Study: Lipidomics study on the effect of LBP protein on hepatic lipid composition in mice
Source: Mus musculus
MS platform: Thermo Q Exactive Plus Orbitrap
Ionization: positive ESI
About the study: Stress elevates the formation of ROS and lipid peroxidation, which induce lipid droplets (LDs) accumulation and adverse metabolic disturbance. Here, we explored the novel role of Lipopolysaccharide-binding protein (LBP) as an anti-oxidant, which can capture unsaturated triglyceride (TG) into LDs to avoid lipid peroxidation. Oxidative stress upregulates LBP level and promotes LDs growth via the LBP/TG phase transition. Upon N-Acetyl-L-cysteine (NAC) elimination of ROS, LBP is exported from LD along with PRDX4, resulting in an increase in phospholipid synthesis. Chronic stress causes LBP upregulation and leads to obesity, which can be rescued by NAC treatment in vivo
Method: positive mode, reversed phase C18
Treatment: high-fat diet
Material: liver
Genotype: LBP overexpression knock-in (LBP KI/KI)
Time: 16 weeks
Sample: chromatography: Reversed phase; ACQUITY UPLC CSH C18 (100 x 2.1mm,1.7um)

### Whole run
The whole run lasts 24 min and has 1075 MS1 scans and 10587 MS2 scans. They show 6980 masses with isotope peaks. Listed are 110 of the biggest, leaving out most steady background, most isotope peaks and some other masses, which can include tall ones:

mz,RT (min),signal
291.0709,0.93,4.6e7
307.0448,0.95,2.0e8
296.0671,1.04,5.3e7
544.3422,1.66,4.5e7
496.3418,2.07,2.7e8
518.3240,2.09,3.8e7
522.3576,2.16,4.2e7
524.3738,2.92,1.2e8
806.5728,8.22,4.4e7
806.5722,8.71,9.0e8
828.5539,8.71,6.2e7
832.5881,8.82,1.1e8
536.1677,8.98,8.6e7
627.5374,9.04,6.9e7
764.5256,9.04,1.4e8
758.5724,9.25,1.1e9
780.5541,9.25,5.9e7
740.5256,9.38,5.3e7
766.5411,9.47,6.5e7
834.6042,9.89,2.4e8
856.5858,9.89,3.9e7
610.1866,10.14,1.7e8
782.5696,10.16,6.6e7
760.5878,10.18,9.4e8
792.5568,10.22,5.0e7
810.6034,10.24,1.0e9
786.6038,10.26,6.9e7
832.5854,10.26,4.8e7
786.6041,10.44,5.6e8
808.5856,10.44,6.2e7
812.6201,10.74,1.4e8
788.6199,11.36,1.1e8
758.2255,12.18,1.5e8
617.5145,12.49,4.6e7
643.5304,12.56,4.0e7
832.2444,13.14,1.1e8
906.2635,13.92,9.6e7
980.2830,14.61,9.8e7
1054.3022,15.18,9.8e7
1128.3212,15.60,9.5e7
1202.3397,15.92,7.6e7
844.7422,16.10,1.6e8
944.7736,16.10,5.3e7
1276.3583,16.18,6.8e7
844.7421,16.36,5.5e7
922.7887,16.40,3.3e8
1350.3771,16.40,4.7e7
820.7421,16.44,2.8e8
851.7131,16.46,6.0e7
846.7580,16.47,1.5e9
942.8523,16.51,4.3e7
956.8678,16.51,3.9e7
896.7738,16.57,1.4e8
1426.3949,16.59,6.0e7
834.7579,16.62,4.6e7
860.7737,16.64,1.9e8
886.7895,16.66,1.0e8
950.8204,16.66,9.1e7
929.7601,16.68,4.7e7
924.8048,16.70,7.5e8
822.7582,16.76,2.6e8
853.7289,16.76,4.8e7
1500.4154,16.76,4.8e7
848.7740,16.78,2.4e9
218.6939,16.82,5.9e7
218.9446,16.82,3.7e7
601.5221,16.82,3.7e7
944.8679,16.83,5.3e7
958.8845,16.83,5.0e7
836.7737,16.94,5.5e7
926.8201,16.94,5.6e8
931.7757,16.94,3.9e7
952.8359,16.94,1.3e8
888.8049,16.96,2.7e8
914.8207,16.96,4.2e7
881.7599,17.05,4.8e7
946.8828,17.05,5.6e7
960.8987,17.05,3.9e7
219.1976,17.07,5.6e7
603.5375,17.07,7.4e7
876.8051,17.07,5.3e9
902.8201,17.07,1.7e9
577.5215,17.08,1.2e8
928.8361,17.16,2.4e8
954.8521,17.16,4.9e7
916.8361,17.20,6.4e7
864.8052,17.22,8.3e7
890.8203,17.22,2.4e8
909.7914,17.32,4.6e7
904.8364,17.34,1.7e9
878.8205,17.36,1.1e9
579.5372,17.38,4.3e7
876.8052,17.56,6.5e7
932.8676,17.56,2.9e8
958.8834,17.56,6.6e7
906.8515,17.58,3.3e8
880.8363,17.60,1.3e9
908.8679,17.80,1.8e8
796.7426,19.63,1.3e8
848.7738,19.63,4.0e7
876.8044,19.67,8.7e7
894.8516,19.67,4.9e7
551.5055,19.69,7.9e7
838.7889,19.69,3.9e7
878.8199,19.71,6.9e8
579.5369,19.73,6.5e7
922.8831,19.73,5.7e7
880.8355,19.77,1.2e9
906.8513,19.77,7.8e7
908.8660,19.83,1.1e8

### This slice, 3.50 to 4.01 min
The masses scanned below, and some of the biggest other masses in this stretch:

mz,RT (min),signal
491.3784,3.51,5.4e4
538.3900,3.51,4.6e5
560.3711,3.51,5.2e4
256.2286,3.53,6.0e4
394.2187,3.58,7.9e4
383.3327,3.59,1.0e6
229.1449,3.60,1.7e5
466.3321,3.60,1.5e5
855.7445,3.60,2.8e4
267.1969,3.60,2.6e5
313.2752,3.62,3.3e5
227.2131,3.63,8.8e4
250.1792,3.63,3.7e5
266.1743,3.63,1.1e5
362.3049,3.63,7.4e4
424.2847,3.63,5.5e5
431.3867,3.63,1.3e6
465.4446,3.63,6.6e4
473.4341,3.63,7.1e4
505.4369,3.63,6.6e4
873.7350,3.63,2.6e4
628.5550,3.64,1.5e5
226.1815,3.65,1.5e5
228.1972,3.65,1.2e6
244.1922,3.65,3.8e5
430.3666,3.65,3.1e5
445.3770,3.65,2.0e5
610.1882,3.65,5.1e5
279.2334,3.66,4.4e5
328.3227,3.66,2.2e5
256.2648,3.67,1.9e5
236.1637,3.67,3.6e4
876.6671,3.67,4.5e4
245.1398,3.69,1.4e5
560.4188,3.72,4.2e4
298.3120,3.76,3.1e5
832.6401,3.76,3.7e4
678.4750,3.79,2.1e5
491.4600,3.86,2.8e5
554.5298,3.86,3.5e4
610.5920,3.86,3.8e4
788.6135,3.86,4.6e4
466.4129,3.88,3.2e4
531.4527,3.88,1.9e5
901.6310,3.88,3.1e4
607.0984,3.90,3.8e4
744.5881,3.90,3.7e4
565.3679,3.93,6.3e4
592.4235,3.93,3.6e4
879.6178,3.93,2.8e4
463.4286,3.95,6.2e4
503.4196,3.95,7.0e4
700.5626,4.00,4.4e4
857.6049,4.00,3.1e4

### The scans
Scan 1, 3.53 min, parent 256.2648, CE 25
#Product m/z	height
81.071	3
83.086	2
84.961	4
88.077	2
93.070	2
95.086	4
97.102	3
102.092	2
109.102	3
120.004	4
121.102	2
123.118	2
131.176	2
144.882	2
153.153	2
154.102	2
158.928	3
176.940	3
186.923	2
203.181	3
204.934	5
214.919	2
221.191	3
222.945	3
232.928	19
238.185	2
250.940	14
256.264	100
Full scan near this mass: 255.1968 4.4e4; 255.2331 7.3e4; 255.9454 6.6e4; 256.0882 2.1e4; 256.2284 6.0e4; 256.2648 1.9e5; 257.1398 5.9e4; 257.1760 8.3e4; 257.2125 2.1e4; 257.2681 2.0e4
Reads as inorganic or metal-containing ion. Confidence 0.80. The spectrum may be mixed.

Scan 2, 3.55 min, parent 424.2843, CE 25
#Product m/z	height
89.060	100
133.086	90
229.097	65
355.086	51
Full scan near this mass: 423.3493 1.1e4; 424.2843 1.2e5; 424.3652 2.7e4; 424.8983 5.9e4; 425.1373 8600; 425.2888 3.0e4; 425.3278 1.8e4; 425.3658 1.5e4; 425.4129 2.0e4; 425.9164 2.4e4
Tentative composition C20H43NO6P+. Confidence 0.55.
Peak assignments:
133.086 = C6H13O3+
89.060 = C4H9O2+

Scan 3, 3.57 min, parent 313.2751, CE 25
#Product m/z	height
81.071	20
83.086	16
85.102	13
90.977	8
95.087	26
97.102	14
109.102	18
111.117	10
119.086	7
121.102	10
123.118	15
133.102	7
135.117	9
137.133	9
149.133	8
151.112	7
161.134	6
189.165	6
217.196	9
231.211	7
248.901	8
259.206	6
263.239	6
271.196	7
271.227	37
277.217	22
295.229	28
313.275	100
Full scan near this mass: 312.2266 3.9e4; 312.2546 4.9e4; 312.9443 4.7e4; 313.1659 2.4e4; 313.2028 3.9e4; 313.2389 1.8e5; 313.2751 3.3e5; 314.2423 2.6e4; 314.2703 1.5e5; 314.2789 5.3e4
The ion is C19H37O3+. Possibly formed in the source. Confidence 0.99. The spectrum may be mixed.
Peak assignments:
313.275 = precursor
263.239 = C18H31O+
161.134 = C12H17+
151.112 = C10H15O+
149.133 = C11H17+
137.133 = C10H17+
133.102 = C10H13+
123.118 = C9H15+
121.102 = C9H13+
119.086 = C9H11+
111.117 = C8H15+
109.102 = C8H13+
97.102 = C7H13+
95.087 = C7H11+
85.102 = C6H13+
83.086 = C6H11+
81.071 = C6H9+

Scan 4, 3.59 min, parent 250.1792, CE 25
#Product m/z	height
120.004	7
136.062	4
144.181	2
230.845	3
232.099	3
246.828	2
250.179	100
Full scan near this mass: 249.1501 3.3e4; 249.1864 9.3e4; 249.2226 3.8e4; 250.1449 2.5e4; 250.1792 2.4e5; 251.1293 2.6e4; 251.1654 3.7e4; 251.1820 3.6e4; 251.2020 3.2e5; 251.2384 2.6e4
The ion is C13H25NNaO2+. This ion alone may not settle the call.

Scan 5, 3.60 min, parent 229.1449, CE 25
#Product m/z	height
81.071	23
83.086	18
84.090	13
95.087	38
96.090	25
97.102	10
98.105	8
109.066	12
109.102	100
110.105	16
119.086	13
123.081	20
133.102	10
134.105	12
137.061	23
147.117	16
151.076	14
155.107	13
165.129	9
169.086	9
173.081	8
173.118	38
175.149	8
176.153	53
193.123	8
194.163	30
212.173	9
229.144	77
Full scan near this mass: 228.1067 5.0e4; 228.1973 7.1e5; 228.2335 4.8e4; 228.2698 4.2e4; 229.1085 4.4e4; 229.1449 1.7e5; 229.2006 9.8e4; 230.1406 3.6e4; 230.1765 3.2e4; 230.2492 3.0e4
Tentative composition C12H21O4+. Confidence 0.69. The spectrum may be mixed.
Peak assignments:
229.144 = precursor
173.118 = C9H17O3+ loss of C3H4O
165.129 = C11H17O+ loss of CH2O2 + H2O
155.107 = C9H15O2+ loss of C3H6O2
151.076 = C9H11O2+
147.117 = C11H15+
133.102 = C10H13+
123.081 = C8H11O+
119.086 = C9H11+
109.102 = C8H13+
109.066 = C7H9O+
97.102 = C7H13+
95.087 = C7H11+
83.086 = C6H11+
81.071 = C6H9+

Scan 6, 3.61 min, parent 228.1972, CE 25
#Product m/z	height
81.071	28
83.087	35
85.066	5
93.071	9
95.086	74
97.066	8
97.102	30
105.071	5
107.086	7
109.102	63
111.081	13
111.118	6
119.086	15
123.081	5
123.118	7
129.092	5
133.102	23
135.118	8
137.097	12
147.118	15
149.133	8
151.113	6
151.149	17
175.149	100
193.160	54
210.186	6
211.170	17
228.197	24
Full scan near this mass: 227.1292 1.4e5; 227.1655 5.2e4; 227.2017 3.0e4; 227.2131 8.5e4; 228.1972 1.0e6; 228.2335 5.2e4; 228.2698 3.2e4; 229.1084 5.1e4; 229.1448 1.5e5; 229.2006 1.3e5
The ion is C13H26NO2+. Confidence 1.00. Class: Fatty Acyls.
Peak assignments:
228.197 = precursor
211.170 = C13H23O2+ loss of NH3
210.186 = C13H24NO+ loss of H2O
193.160 = C13H21O+ loss of H2O + NH3
175.149 = C13H19+ loss of 2 H2O + NH3
151.149 = C11H19+ loss of C2H7NO2
151.113 = C10H15O+
149.133 = C11H17+
147.118 = C11H15+
135.118 = C10H15+
133.102 = C10H13+
129.092 = C7H13O2+ loss of C6H13N
123.118 = C9H15+
123.081 = C8H11O+
119.086 = C9H11+
111.118 = C8H15+
111.081 = C7H11O+
109.102 = C8H13+
107.086 = C8H11+
105.071 = C8H9+
97.102 = C7H13+
97.066 = C6H9O+
95.086 = C7H11+
93.071 = C7H9+
85.066 = C5H9O+
83.087 = C6H11+
81.071 = C6H9+

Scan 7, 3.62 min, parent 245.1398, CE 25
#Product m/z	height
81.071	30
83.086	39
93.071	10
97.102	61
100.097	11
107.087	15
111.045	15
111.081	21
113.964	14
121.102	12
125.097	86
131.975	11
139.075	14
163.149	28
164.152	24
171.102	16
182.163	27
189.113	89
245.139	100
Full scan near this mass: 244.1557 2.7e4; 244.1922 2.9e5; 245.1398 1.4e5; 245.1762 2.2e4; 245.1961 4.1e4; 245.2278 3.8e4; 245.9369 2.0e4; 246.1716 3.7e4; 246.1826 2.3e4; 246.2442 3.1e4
The ion is C12H21O5+. Possibly formed in the source. Confidence 0.98.
Peak assignments:
245.139 = precursor
189.113 = C9H17O4+ loss of C3H4O
171.102 = C9H15O3+ loss of C3H6O2
125.097 = C8H13O+
121.102 = C9H13+
111.081 = C7H11O+
111.045 = C6H7O2+
107.087 = C8H11+
97.102 = C7H13+
93.071 = C7H9+
83.086 = C6H11+
81.071 = C6H9+

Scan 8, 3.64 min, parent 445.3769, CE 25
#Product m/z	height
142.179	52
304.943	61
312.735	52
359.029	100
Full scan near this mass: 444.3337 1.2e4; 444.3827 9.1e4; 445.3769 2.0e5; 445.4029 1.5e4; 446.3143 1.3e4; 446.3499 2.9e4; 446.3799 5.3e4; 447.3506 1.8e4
Reads as siloxane background ion. This scan alone may not settle the call. Confidence 0.93.

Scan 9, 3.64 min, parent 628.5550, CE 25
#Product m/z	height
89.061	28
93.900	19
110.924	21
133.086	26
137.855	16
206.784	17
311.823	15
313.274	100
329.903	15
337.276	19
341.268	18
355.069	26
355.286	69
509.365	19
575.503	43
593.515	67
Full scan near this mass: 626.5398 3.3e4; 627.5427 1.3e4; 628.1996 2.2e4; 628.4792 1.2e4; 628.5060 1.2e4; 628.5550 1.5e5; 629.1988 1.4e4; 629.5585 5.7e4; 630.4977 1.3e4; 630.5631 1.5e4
The ion is C37H74NO6+. This scan alone may not settle the call.

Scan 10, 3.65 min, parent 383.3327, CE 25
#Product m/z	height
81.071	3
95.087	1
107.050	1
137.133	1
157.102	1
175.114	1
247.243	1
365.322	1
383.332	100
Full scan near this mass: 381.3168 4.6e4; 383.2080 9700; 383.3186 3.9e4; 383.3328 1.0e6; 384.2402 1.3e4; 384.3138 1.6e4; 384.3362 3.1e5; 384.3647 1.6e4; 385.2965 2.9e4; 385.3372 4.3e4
The ion is C27H43O+. Confidence 1.00. Class: Steroids and steroid derivatives.
Peak assignments:
383.332 = precursor
365.322 = C27H41+ loss of H2O
247.243 = C18H31+
175.114 = C12H15O+
157.102 = C12H13+
137.133 = C10H17+
107.050 = C7H7O+
95.087 = C7H11+
81.071 = C6H9+

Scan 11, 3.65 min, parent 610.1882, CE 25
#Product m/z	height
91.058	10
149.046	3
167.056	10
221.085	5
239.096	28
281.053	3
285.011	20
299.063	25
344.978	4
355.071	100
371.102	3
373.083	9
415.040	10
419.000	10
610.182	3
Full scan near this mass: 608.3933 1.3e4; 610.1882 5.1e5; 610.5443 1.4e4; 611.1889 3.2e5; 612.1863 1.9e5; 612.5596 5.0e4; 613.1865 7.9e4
Reads as siloxane background ion. Confidence 0.95.

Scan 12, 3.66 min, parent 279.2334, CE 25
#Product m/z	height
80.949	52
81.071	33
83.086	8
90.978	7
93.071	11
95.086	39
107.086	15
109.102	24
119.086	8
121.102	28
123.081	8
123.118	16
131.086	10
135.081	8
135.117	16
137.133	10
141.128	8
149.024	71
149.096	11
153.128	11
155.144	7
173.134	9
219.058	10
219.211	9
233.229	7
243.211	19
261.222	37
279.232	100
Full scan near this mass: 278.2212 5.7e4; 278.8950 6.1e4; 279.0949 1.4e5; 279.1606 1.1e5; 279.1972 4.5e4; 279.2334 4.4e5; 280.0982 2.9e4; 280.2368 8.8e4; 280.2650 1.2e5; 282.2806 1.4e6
The ion is C18H31O2+. Confidence 1.00. Class: Fatty Acyls.
Peak assignments:
279.232 = precursor
233.229 = C17H29+ loss of CH2O2
155.144 = C10H19O+
153.128 = C10H17O+
149.096 = C10H13O+
141.128 = C9H17O+
137.133 = C10H17+
135.117 = C10H15+
135.081 = C9H11O+
131.086 = C10H11+
123.118 = C9H15+
123.081 = C8H11O+
121.102 = C9H13+
119.086 = C9H11+
109.102 = C8H13+
107.086 = C8H11+
95.086 = C7H11+
93.071 = C7H9+
83.086 = C6H11+
81.071 = C6H9+

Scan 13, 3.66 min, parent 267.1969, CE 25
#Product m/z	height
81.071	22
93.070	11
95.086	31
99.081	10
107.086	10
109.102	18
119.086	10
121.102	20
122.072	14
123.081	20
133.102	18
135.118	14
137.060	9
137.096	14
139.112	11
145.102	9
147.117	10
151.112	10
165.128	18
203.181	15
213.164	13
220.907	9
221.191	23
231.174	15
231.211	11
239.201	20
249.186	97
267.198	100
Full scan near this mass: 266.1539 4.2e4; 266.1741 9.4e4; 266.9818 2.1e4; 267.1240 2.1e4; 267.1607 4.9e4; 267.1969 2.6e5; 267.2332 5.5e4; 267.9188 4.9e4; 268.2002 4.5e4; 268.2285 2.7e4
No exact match. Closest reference: FA 18:2;O ([M+H]+ 297.2424), shifted by -30.0470 (-C2H6). Likely C16H26O3, observed as [M+H]+. The scaffold is a hypothesis.
Peak assignments:
267.198 = precursor
249.186 = C16H25O2+ loss of H2O
221.191 = C15H25O+ loss of CH2O2
203.181 = C15H23+ loss of CH2O2 + H2O
165.128 = C11H17O+
147.117 = C11H15+
145.102 = C11H13+
139.112 = C9H15O+
137.096 = C9H13O+
135.118 = C10H15+
133.102 = C10H13+
123.081 = C8H11O+
121.102 = C9H13+
119.086 = C9H11+
109.102 = C8H13+
107.086 = C8H11+
99.081 = C6H11O+
95.086 = C7H11+
93.070 = C7H9+
81.071 = C6H9+

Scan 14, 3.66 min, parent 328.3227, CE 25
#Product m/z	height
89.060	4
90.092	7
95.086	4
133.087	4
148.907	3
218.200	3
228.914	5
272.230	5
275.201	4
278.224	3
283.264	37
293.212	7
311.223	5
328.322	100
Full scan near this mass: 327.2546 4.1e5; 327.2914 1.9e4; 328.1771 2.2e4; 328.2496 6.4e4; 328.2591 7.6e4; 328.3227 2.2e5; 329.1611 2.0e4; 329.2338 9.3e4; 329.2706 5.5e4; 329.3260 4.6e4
The ion is C20H42NO2+. This scan alone may not settle the call.

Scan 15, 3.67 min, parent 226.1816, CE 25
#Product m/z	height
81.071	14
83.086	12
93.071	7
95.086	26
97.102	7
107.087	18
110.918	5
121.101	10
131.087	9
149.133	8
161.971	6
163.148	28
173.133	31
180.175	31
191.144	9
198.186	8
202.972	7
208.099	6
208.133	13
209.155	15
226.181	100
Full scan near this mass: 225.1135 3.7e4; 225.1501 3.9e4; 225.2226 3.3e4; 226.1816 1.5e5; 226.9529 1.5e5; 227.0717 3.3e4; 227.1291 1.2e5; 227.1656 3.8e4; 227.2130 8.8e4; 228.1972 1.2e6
The ion is C13H24NO2+. Confidence 1.00.
Peak assignments:
226.181 = precursor
209.155 = C13H21O2+ loss of NH3
191.144 = C13H19O+ loss of H2O + NH3
180.175 = C12H22N+ loss of CH2O2
173.133 = C13H17+ loss of 2 H2O + NH3
149.133 = C11H17+ loss of C2H7NO2
131.087 = C10H11+
121.101 = C9H13+
107.087 = C8H11+
97.102 = C7H13+
95.086 = C7H11+
93.071 = C7H9+
83.086 = C6H11+
81.071 = C6H9+

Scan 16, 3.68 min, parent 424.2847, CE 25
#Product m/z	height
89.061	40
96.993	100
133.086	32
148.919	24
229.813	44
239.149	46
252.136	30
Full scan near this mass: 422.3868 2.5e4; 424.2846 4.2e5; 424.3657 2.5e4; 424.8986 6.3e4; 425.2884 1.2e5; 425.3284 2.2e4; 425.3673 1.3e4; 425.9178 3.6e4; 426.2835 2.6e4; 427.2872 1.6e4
Tentative composition C22H43KNO4+. This ion alone may not settle the call. Confidence 0.80.
Peak assignments:
96.993 = C4HO3+

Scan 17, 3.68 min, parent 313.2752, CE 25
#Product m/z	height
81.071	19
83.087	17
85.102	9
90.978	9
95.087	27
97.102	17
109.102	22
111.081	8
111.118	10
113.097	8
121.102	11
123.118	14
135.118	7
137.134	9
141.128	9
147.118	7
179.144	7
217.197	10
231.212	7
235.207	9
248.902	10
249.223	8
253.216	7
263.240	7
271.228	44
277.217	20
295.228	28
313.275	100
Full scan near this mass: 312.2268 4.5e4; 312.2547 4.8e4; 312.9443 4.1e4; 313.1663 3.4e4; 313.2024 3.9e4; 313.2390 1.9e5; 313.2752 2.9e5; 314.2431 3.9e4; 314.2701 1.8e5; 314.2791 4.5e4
The ion is C19H37O3+. Possibly formed in the source. Confidence 0.99.
Peak assignments:
313.275 = precursor
271.228 = C16H31O3+ loss of C3H6
263.240 = C18H31O+
249.223 = C17H29O+
235.207 = C16H27O+
231.212 = C17H27+
217.197 = C16H25+
147.118 = C11H15+
141.128 = C9H17O+
137.134 = C10H17+
135.118 = C10H15+
123.118 = C9H15+
121.102 = C9H13+
113.097 = C7H13O+
111.118 = C8H15+
111.081 = C7H11O+
109.102 = C8H13+
97.102 = C7H13+
95.087 = C7H11+
85.102 = C6H13+
83.087 = C6H11+
81.071 = C6H9+

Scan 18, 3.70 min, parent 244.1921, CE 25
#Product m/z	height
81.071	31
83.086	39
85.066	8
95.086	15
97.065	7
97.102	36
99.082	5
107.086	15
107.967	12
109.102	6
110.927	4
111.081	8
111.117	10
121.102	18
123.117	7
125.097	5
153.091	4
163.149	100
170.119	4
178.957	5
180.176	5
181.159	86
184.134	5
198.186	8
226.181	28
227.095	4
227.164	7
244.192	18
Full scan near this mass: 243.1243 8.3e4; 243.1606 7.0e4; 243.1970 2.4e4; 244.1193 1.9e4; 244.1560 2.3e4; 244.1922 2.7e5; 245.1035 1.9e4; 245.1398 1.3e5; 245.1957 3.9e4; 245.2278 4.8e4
The ion is C13H26NO3+. Confidence 1.00.
Peak assignments:
244.192 = precursor
226.181 = C13H24NO2+ loss of H2O
198.186 = C12H24NO+ loss of CH2O2
184.134 = C10H18NO2+ loss of C3H8O
181.159 = C12H21O+ loss of CH5NO2
180.176 = C12H22N+ loss of CH2O2 + H2O
170.119 = C9H16NO2+ loss of C4H10O
163.149 = C12H19+
125.097 = C8H13O+
123.117 = C9H15+
121.102 = C9H13+
111.117 = C8H15+
111.081 = C7H11O+
109.102 = C8H13+
107.086 = C8H11+
99.082 = C6H11O+
97.102 = C7H13+
97.065 = C6H9O+
95.086 = C7H11+
85.066 = C5H9O+
83.086 = C6H11+
81.071 = C6H9+

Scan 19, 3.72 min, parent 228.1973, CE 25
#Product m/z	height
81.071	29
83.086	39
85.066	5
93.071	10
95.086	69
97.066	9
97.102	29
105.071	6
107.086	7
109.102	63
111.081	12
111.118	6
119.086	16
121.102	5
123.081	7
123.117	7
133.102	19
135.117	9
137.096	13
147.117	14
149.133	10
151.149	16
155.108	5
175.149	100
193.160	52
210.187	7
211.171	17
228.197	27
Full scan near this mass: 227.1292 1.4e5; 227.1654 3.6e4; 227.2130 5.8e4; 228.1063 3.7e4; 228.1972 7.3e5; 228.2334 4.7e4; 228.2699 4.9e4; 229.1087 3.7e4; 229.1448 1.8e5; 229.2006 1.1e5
The ion is C13H26NO2+. Confidence 1.00. Class: Fatty Acyls.
Peak assignments:
228.197 = precursor
211.171 = C13H23O2+ loss of NH3
210.187 = C13H24NO+ loss of H2O
193.160 = C13H21O+ loss of H2O + NH3
175.149 = C13H19+ loss of 2 H2O + NH3
155.108 = C9H15O2+ loss of C4H11N
151.149 = C11H19+ loss of C2H7NO2
149.133 = C11H17+
147.117 = C11H15+
135.117 = C10H15+
133.102 = C10H13+
123.117 = C9H15+
123.081 = C8H11O+
121.102 = C9H13+
119.086 = C9H11+
111.118 = C8H15+
111.081 = C7H11O+
109.102 = C8H13+
107.086 = C8H11+
105.071 = C8H9+
97.102 = C7H13+
97.066 = C6H9O+
95.086 = C7H11+
93.071 = C7H9+
85.066 = C5H9O+
83.086 = C6H11+
81.071 = C6H9+

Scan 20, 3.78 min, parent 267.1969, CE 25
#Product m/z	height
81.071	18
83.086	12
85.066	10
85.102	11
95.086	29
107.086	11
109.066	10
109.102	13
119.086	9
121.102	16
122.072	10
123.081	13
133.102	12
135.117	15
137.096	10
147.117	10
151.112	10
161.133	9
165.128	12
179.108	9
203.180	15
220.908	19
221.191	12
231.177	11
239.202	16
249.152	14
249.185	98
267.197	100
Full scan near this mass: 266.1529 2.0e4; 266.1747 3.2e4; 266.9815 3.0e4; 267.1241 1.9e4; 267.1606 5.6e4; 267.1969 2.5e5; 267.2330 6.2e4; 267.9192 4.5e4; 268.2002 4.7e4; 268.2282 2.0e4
The ion is C16H27O3+. Confidence 1.00.
Peak assignments:
267.197 = precursor
239.202 = C15H27O2+ loss of CO
231.177 = C16H23O+ loss of 2 H2O
203.180 = C15H23+ loss of CH2O2 + H2O
179.108 = C11H15O2+ loss of C5H12O
161.133 = C12H17+
151.112 = C10H15O+
147.117 = C11H15+
137.096 = C9H13O+
135.117 = C10H15+
133.102 = C10H13+
123.081 = C8H11O+
121.102 = C9H13+
119.086 = C9H11+
109.102 = C8H13+
109.066 = C7H9O+
107.086 = C8H11+
95.086 = C7H11+
85.102 = C6H13+
85.066 = C5H9O+
83.086 = C6H11+
81.071 = C6H9+

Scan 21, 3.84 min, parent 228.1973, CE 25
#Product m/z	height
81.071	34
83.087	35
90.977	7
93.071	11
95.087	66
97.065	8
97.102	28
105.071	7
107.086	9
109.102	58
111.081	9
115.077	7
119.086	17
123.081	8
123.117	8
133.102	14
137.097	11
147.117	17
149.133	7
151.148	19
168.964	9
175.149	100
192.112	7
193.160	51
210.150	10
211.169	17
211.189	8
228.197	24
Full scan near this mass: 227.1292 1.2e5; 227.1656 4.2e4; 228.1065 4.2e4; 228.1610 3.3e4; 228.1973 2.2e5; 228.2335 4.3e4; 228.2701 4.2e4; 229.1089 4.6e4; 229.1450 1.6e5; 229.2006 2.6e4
The ion is C13H26NO2+. Confidence 1.00. Class: Fatty Acyls.
Peak assignments:
228.197 = precursor
193.160 = C13H21O+ loss of H2O + NH3
175.149 = C13H19+ loss of 2 H2O + NH3
151.148 = C11H19+ loss of C2H7NO2
149.133 = C11H17+
147.117 = C11H15+
133.102 = C10H13+
123.117 = C9H15+
123.081 = C8H11O+
119.086 = C9H11+
115.077 = C6H11O2+
111.081 = C7H11O+
109.102 = C8H13+
107.086 = C8H11+
105.071 = C8H9+
97.102 = C7H13+
97.065 = C6H9O+
95.087 = C7H11+
93.071 = C7H9+
83.087 = C6H11+
81.071 = C6H9+

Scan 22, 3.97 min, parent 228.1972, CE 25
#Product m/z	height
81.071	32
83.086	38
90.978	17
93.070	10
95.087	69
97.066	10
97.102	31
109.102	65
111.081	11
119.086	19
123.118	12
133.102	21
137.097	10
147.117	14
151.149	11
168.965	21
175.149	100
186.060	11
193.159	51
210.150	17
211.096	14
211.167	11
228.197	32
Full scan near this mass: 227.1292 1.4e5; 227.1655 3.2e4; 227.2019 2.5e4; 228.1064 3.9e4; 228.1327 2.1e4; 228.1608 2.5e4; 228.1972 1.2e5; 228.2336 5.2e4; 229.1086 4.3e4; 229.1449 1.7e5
The ion is C13H26NO2+. Confidence 1.00. Class: Fatty Acyls.
Peak assignments:
228.197 = precursor
193.159 = C13H21O+ loss of H2O + NH3
175.149 = C13H19+ loss of 2 H2O + NH3
151.149 = C11H19+ loss of C2H7NO2
147.117 = C11H15+
133.102 = C10H13+
123.118 = C9H15+
119.086 = C9H11+
111.081 = C7H11O+
109.102 = C8H13+
97.102 = C7H13+
97.066 = C6H9O+
95.087 = C7H11+
93.070 = C7H9+
83.086 = C6H11+
81.071 = C6H9+

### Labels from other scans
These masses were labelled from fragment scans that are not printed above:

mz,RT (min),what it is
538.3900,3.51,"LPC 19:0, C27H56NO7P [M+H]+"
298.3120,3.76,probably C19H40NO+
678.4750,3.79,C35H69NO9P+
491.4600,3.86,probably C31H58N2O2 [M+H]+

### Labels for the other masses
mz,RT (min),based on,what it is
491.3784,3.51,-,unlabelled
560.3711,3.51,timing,probably [M+Na]+ of the molecule that gives 538.3900 (LPC 19:0)
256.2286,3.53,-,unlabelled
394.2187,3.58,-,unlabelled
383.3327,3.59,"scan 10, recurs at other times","C27H43O+ (perhaps background, or a peak's tail)"
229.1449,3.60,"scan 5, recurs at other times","tentatively C12H21O4+ (the spectrum may be mixed) (perhaps background, or a peak's tail)"
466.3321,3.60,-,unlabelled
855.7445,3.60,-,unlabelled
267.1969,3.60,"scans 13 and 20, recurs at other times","probably C16H26O3 [M+H]+ (perhaps background, or a peak's tail)"
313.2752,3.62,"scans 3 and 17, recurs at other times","C19H37O3+ (the spectrum may be mixed) (perhaps background, or a peak's tail)"
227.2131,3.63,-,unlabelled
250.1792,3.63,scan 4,probably C13H25NNaO2+
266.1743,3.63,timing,probably [M+Na]+ of the molecule that gives 244.1922 (C13H25NO3)
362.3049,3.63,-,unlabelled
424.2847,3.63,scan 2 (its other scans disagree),tentatively C20H43NO6P+
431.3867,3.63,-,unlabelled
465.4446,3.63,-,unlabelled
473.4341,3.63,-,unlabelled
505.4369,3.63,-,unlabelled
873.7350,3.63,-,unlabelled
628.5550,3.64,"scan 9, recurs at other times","probably C37H74NO6+ (perhaps background, or a peak's tail)"
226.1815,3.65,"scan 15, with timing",probably [M+H-H2O]+ of the molecule that gives 244.1922 (C13H25NO3)
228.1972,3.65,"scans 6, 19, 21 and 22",C13H26NO2+
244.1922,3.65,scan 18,"C13H26NO3+, which with 266.1743 and 226.1815 fits [M+H]+ of C13H25NO3"
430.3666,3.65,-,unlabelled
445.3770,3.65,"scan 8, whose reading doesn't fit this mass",unlabelled
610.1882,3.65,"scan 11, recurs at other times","probably a siloxane background ion (perhaps background, or a peak's tail)"
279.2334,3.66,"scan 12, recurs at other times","C18H31O2+ (perhaps background, or a peak's tail)"
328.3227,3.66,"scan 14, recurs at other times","probably C20H42NO2+ (perhaps background, or a peak's tail)"
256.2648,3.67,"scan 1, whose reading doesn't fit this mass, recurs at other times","unlabelled (perhaps background, or a peak's tail)"
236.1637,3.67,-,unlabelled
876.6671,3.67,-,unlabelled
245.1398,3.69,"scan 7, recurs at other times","C12H21O5+ (perhaps background, or a peak's tail)"
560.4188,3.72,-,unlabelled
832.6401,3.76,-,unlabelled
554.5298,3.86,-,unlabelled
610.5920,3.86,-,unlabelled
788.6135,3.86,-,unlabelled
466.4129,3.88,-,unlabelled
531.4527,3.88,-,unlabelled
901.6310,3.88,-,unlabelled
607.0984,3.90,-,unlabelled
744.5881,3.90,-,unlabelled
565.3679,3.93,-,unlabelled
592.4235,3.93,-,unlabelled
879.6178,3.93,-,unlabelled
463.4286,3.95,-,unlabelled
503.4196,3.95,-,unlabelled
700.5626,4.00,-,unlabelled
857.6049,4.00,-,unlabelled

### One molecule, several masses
- At 3.51 min, 2 masses probably come from one molecule, LPC 19:0 (C27H56NO7P): 538.3900 [M+H]+ and 560.3711 [M+Na]+.
- At 3.65 min, 3 masses probably come from one molecule, C13H25NO3: 244.1922 [M+H]+, 266.1743 [M+Na]+ and 226.1815 [M+H-H2O]+.